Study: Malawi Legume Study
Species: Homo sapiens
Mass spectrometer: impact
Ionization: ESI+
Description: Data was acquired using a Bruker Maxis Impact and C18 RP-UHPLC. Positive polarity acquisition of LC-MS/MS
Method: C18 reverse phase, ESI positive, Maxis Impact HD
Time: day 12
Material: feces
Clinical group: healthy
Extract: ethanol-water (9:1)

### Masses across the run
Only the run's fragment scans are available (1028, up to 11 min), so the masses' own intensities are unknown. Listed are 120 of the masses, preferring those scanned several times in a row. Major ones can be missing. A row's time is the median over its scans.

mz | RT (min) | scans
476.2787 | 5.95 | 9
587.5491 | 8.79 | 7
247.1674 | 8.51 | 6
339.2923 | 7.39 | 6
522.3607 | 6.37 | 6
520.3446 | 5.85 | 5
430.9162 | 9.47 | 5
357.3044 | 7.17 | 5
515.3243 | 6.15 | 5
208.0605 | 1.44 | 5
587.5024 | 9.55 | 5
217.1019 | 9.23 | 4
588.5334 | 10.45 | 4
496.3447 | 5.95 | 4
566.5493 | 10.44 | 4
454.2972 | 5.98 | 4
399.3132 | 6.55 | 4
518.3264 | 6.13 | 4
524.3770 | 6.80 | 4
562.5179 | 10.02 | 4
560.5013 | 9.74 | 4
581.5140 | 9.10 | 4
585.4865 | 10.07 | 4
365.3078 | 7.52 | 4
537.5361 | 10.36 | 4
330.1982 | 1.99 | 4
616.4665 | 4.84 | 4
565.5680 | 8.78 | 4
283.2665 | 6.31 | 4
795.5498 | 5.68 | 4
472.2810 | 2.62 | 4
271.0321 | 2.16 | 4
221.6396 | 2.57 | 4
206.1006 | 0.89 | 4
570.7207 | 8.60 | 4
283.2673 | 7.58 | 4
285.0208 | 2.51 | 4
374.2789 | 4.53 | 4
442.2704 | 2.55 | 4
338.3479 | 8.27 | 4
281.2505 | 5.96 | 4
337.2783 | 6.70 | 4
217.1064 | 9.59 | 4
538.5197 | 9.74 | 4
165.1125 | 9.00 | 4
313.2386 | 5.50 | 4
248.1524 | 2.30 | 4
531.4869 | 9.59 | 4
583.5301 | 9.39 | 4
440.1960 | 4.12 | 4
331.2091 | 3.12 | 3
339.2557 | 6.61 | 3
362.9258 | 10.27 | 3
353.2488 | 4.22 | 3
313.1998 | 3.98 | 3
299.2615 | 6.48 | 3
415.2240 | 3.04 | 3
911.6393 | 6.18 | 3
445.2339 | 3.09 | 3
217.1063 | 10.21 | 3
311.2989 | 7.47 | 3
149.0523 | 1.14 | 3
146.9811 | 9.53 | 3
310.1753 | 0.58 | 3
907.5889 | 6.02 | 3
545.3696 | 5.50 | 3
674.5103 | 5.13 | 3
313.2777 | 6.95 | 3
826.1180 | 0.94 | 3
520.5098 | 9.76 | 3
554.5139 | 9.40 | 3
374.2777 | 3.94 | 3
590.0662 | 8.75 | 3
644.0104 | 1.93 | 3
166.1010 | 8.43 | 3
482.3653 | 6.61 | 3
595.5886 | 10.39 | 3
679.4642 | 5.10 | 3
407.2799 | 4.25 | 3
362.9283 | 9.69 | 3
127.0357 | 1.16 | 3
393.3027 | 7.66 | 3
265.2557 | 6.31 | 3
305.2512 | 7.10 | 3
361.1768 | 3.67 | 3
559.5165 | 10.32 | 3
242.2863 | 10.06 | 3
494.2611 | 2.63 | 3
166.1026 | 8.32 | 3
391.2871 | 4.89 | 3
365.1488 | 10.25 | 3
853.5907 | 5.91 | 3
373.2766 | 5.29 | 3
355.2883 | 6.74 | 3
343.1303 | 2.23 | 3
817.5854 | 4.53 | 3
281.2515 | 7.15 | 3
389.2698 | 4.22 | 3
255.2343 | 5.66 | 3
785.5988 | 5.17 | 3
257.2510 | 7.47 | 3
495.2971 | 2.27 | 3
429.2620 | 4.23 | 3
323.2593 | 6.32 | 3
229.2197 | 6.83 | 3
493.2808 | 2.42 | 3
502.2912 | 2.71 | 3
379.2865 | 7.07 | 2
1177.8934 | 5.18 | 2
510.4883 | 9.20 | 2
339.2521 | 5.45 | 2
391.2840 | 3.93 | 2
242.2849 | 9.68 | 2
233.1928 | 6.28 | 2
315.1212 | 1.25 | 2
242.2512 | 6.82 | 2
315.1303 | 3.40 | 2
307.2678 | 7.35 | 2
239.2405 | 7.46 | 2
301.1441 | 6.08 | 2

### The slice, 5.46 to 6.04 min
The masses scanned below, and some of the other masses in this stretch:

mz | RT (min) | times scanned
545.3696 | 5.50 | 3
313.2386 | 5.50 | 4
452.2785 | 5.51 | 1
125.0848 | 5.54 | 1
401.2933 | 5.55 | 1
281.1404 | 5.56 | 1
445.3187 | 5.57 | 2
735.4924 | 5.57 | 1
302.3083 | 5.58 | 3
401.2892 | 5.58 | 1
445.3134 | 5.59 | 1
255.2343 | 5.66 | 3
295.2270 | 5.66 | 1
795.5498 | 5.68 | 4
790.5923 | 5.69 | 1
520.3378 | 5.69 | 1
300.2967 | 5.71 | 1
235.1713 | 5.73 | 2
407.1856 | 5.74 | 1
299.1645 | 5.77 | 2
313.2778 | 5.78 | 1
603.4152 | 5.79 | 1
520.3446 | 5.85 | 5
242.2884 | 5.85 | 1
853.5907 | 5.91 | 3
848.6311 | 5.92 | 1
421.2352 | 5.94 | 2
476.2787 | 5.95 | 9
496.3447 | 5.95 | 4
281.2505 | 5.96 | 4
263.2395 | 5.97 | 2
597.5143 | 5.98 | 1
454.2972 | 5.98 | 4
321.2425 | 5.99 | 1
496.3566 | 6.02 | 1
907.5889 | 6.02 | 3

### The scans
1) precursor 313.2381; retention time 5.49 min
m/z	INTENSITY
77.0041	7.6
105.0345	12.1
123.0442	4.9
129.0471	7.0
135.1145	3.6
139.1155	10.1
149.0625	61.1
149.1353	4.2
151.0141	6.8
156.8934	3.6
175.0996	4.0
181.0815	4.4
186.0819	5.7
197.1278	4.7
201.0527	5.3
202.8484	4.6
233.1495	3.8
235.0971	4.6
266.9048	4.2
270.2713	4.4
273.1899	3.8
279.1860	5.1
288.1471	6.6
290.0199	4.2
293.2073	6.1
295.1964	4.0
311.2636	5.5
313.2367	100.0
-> Ion formula probably C18H33O4+. This scan alone may not settle the call.

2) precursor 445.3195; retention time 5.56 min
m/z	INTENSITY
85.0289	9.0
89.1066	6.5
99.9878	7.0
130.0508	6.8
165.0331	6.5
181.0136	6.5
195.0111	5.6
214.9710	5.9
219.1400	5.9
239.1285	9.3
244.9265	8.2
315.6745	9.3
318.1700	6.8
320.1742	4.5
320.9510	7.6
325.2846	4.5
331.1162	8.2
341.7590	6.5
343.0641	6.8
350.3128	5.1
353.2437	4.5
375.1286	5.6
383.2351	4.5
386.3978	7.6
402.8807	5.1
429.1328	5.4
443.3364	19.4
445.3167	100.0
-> By mass alone: 89.1066 C4H13N2+, 85.0289 C4H5O2+. Formula: undetermined. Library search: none.

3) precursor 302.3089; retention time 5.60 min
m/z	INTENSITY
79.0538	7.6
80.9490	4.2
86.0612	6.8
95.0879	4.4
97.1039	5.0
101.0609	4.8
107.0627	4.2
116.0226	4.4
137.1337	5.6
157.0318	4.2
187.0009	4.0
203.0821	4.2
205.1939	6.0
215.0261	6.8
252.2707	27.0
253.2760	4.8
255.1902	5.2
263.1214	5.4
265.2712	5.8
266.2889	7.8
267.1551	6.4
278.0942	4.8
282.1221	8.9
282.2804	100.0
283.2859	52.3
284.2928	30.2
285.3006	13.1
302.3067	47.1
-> By mass alone: 86.0612 C4H8NO+. Formula: undetermined. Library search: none.

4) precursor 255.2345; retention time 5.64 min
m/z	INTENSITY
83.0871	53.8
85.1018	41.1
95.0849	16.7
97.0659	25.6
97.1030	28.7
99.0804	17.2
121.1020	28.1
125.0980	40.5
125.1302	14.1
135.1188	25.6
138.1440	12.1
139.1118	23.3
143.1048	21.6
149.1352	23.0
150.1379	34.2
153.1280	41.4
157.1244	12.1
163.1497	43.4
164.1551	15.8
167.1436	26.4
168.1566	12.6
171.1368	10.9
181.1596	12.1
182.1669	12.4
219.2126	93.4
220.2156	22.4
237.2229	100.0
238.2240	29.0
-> Mass differences fit H2O to 237.2229, 2 H2O to 219.2126. By mass alone: 97.0659 C6H9O+, 85.1018 C6H13+. Formula: undetermined. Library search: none.

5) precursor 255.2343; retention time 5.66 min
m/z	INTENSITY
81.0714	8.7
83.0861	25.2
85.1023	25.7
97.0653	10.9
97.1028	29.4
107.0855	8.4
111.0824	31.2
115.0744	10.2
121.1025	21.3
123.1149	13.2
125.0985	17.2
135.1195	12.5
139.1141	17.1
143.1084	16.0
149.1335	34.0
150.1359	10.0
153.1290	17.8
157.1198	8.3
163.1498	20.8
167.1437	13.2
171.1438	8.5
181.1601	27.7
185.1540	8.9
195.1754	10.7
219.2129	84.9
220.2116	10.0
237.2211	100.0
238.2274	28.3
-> Ion formula C16H31O2+; adduct and structure open. This scan alone may not settle the call.

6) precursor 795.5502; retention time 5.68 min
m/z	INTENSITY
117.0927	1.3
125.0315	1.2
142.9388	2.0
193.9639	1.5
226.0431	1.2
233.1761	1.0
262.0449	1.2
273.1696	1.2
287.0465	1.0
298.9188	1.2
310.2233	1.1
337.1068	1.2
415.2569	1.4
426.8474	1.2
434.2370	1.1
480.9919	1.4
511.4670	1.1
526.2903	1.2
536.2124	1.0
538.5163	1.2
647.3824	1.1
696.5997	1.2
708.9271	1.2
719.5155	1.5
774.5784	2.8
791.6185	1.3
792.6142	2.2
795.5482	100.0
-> Ion formula probably C39H80NaO14+. Another ion of the same compound would help confirm this.

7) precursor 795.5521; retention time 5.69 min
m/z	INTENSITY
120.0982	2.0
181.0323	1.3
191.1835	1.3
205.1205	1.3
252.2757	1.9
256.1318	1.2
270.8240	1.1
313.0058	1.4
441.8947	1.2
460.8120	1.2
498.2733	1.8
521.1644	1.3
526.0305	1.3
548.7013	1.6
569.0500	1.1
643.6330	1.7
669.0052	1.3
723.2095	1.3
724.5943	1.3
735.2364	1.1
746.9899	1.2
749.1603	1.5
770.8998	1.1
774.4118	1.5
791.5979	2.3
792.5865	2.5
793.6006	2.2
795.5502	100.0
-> Ion formula probably C43H81NaO9P+. Another ion of the same compound would help confirm this.

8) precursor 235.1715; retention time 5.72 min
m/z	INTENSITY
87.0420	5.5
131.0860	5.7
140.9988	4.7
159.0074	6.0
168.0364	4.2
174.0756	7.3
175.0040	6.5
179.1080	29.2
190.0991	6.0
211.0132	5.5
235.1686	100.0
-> Ion formula probably C15H23O2+. This scan alone may not settle the call.

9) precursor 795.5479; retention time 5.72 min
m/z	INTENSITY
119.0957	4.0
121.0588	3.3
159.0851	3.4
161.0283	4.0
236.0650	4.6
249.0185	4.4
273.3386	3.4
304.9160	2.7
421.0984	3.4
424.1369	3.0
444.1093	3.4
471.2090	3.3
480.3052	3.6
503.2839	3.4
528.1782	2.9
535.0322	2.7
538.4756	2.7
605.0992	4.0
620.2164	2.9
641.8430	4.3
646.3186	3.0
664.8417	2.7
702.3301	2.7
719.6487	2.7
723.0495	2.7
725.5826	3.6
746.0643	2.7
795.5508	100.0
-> Ion formula probably C39H80NaO14+. Another ion of the same compound would help confirm this.

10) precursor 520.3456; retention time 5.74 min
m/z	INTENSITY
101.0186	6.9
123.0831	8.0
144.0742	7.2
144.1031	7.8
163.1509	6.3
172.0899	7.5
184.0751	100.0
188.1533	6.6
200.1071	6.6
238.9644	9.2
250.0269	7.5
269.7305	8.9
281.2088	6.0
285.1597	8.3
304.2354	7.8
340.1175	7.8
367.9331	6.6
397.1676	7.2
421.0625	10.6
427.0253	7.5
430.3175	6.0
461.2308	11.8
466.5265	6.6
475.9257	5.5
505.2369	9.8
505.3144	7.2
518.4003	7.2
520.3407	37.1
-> By mass alone: 144.1031 C7H14NO2+. Formula: undetermined. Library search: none.

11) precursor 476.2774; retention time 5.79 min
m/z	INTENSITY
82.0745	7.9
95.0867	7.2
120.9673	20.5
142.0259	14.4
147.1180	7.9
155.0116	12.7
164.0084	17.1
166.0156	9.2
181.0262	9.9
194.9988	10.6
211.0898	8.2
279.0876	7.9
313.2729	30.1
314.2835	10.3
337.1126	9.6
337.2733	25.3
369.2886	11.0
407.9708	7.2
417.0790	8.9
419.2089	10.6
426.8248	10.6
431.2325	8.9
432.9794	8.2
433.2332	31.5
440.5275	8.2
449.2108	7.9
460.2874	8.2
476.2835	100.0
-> By mass alone: 147.1180 C11H15+, 95.0867 C7H11+. Formula: undetermined. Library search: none.

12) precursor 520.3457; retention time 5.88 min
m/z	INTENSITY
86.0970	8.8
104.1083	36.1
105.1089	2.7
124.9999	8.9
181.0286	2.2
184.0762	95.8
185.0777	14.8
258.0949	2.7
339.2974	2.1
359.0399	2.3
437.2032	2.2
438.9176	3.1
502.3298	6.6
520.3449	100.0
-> By mass alone: 104.1083 C5H14NO+, 86.0970 C5H12N+. Possible markers: 104.1083 (choline). Formula: undetermined. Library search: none.

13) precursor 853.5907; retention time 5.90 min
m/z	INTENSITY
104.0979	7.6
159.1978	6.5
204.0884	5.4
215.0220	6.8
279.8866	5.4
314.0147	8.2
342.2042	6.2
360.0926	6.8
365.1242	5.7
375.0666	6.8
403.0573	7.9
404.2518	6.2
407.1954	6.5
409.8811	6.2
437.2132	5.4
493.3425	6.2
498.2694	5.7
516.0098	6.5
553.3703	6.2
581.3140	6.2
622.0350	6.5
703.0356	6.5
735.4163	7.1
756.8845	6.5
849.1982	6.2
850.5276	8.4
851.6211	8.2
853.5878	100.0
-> Ion formula probably C42H86NaO15+. Another ion of the same compound would help confirm this.

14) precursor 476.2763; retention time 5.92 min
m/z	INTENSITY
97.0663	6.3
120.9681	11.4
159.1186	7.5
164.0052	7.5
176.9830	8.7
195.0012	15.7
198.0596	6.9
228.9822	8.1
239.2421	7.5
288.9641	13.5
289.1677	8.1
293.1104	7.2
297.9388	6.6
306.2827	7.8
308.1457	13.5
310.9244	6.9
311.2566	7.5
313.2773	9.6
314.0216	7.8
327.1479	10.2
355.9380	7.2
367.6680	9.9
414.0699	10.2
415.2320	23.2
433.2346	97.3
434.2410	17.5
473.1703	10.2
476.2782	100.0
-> Tentatively the lipid LPE 16:0 (C21H44NO7P, [M+Na]+). (p = 0.59).
Peaks: 476.2782 C21H44NNaO7P+ precursor; 433.2346 C19H39NaO7P+ (C2H5N lost); 293.1104 C10H23NaO6P+; 120.9681 C2H2O4P+

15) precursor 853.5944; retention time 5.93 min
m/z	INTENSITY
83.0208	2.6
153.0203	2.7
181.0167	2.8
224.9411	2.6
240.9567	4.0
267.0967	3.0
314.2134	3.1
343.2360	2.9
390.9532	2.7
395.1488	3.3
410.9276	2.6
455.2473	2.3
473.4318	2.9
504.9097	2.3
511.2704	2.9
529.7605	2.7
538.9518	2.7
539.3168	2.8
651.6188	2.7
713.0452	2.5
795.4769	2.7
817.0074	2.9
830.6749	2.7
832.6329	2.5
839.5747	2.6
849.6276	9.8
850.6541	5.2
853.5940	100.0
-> Ion formula probably C42H86NaO15+. Another ion of the same compound would help confirm this.

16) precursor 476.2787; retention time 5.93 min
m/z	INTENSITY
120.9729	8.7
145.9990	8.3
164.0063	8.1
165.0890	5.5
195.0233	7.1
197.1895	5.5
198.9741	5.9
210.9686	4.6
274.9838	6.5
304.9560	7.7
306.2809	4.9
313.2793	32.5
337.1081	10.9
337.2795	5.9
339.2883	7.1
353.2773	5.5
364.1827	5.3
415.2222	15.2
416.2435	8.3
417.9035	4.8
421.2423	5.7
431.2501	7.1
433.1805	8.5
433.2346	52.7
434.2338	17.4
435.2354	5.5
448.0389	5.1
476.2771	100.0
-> Tentatively the lipid LPE 16:0 (C21H44NO7P, [M+Na]+).

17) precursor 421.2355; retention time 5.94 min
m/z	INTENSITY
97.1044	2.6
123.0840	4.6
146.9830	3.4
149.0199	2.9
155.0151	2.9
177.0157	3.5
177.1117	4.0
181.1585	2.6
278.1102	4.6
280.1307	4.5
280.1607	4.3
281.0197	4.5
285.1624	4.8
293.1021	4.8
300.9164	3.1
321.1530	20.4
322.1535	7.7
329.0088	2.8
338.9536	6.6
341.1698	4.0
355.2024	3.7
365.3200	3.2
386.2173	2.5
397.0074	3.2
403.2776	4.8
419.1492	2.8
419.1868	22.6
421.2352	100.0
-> Ion formula C18H39NaO7P+; adduct and structure open. This scan alone may not settle the call.

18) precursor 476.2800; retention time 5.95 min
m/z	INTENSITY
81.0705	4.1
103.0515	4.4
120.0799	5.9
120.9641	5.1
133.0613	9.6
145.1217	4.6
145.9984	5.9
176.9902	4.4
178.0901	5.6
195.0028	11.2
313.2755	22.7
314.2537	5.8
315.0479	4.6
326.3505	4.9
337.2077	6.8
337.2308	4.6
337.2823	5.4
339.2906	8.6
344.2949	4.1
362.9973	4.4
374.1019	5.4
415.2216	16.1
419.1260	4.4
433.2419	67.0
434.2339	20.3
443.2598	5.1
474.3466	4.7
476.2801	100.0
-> Ion formula probably C23H43NO7P+. This scan alone may not settle the call.

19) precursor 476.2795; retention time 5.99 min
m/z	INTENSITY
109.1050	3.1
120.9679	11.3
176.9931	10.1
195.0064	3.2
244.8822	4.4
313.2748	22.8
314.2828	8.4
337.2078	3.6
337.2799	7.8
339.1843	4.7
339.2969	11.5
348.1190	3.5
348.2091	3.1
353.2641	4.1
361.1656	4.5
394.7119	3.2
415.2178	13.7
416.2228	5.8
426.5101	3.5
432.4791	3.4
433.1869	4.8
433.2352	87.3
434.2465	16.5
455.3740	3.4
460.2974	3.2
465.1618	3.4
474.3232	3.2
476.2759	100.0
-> Tentatively the lipid LPE 16:0 (C21H44NO7P, [M+Na]+). Another ion of the same compound would help confirm this. (p = 0.56).
Peaks: 476.2759 C21H44NNaO7P+ precursor; 433.2352 C19H39NaO7P+ (C2H5N lost); 353.2641 C19H38NaO4+; 348.1190 C12H24NNaO7P+; 313.2748 C19H37O3+; 176.9931 C3H7NaO5P+; 120.9679 C2H2O4P+

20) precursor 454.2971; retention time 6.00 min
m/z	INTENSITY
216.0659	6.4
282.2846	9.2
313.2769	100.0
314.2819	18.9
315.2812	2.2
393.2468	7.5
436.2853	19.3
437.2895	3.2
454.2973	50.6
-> Elutes with scan 14, and the two masses fit one molecule, C21H44NO7P, as [M+Na]+ there and [M+H]+ here. Lipid LPE 16:0 (C21H44NO7P, [M+H]+), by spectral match. The spectrum gives chain length, not branching or attachment site.
Peaks: 454.2973 C21H45NO7P+ precursor; 436.2853 C21H43NO6P+ (H2O lost)

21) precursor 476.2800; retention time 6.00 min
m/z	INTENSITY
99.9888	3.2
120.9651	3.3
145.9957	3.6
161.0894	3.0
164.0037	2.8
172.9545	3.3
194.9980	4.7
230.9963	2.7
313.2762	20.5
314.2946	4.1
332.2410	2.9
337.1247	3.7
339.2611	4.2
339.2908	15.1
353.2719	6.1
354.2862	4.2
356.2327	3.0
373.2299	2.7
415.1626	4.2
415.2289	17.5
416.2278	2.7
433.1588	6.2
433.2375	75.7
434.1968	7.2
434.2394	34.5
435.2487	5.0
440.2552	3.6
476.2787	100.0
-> Comes out with scan 20, and together they fit one molecule, C21H44NO7P, as [M+H]+ there and [M+Na]+ here. From this scan alone: Ion formula probably C23H43NO7P+. This scan alone may not settle the call. (p = 0.67).
Peaks: 476.2787 C23H43NO7P+ precursor; 440.2552 C23H39NO5P+ (2 H2O lost); 435.2487 C21H40O7P+ (C2H3N lost); 433.2375 C21H38O7P+ (C2H5N lost); 339.2908 C21H39O3+

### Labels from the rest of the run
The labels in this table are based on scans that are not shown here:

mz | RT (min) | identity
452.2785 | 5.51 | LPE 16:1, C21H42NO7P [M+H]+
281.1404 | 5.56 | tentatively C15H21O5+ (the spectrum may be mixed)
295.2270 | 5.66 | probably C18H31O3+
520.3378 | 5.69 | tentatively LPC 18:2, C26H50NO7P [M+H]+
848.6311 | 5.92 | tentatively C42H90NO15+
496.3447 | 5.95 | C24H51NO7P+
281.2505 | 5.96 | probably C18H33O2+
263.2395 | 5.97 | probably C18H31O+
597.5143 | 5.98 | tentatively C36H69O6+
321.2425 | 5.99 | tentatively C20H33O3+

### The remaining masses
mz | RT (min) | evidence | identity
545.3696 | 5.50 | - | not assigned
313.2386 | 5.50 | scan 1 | tentatively C18H33O4+
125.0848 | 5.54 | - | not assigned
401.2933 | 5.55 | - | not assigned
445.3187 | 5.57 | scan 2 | not assigned
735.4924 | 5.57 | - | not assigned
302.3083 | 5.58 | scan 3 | not assigned
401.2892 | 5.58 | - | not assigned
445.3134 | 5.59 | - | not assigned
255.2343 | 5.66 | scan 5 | probably C16H31O2+
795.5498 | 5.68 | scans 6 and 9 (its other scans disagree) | tentatively C39H80NaO14+
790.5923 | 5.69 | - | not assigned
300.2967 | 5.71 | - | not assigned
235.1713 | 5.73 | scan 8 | tentatively C15H23O2+
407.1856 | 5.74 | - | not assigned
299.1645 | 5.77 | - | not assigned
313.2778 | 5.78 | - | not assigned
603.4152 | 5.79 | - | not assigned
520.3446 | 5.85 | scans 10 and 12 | not assigned
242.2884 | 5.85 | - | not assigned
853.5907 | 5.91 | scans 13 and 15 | tentatively C42H86NaO15+
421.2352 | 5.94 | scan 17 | probably C18H39NaO7P+
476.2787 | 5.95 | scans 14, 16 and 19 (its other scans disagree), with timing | probably [M+Na]+ of the molecule that gives 454.2972 (putatively LPE 16:0)
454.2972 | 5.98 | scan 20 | putatively LPE 16:0, C21H44NO7P [M+H]+
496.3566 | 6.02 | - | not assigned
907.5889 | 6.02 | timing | probably [2M+H]+ of the molecule that gives 454.2972 (putatively LPE 16:0)

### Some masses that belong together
- At 5.98 min, 3 masses probably come from one molecule, putatively LPE 16:0 (C21H44NO7P): 454.2972 [M+H]+, 476.2787 [M+Na]+ and 907.5889 [2M+H]+.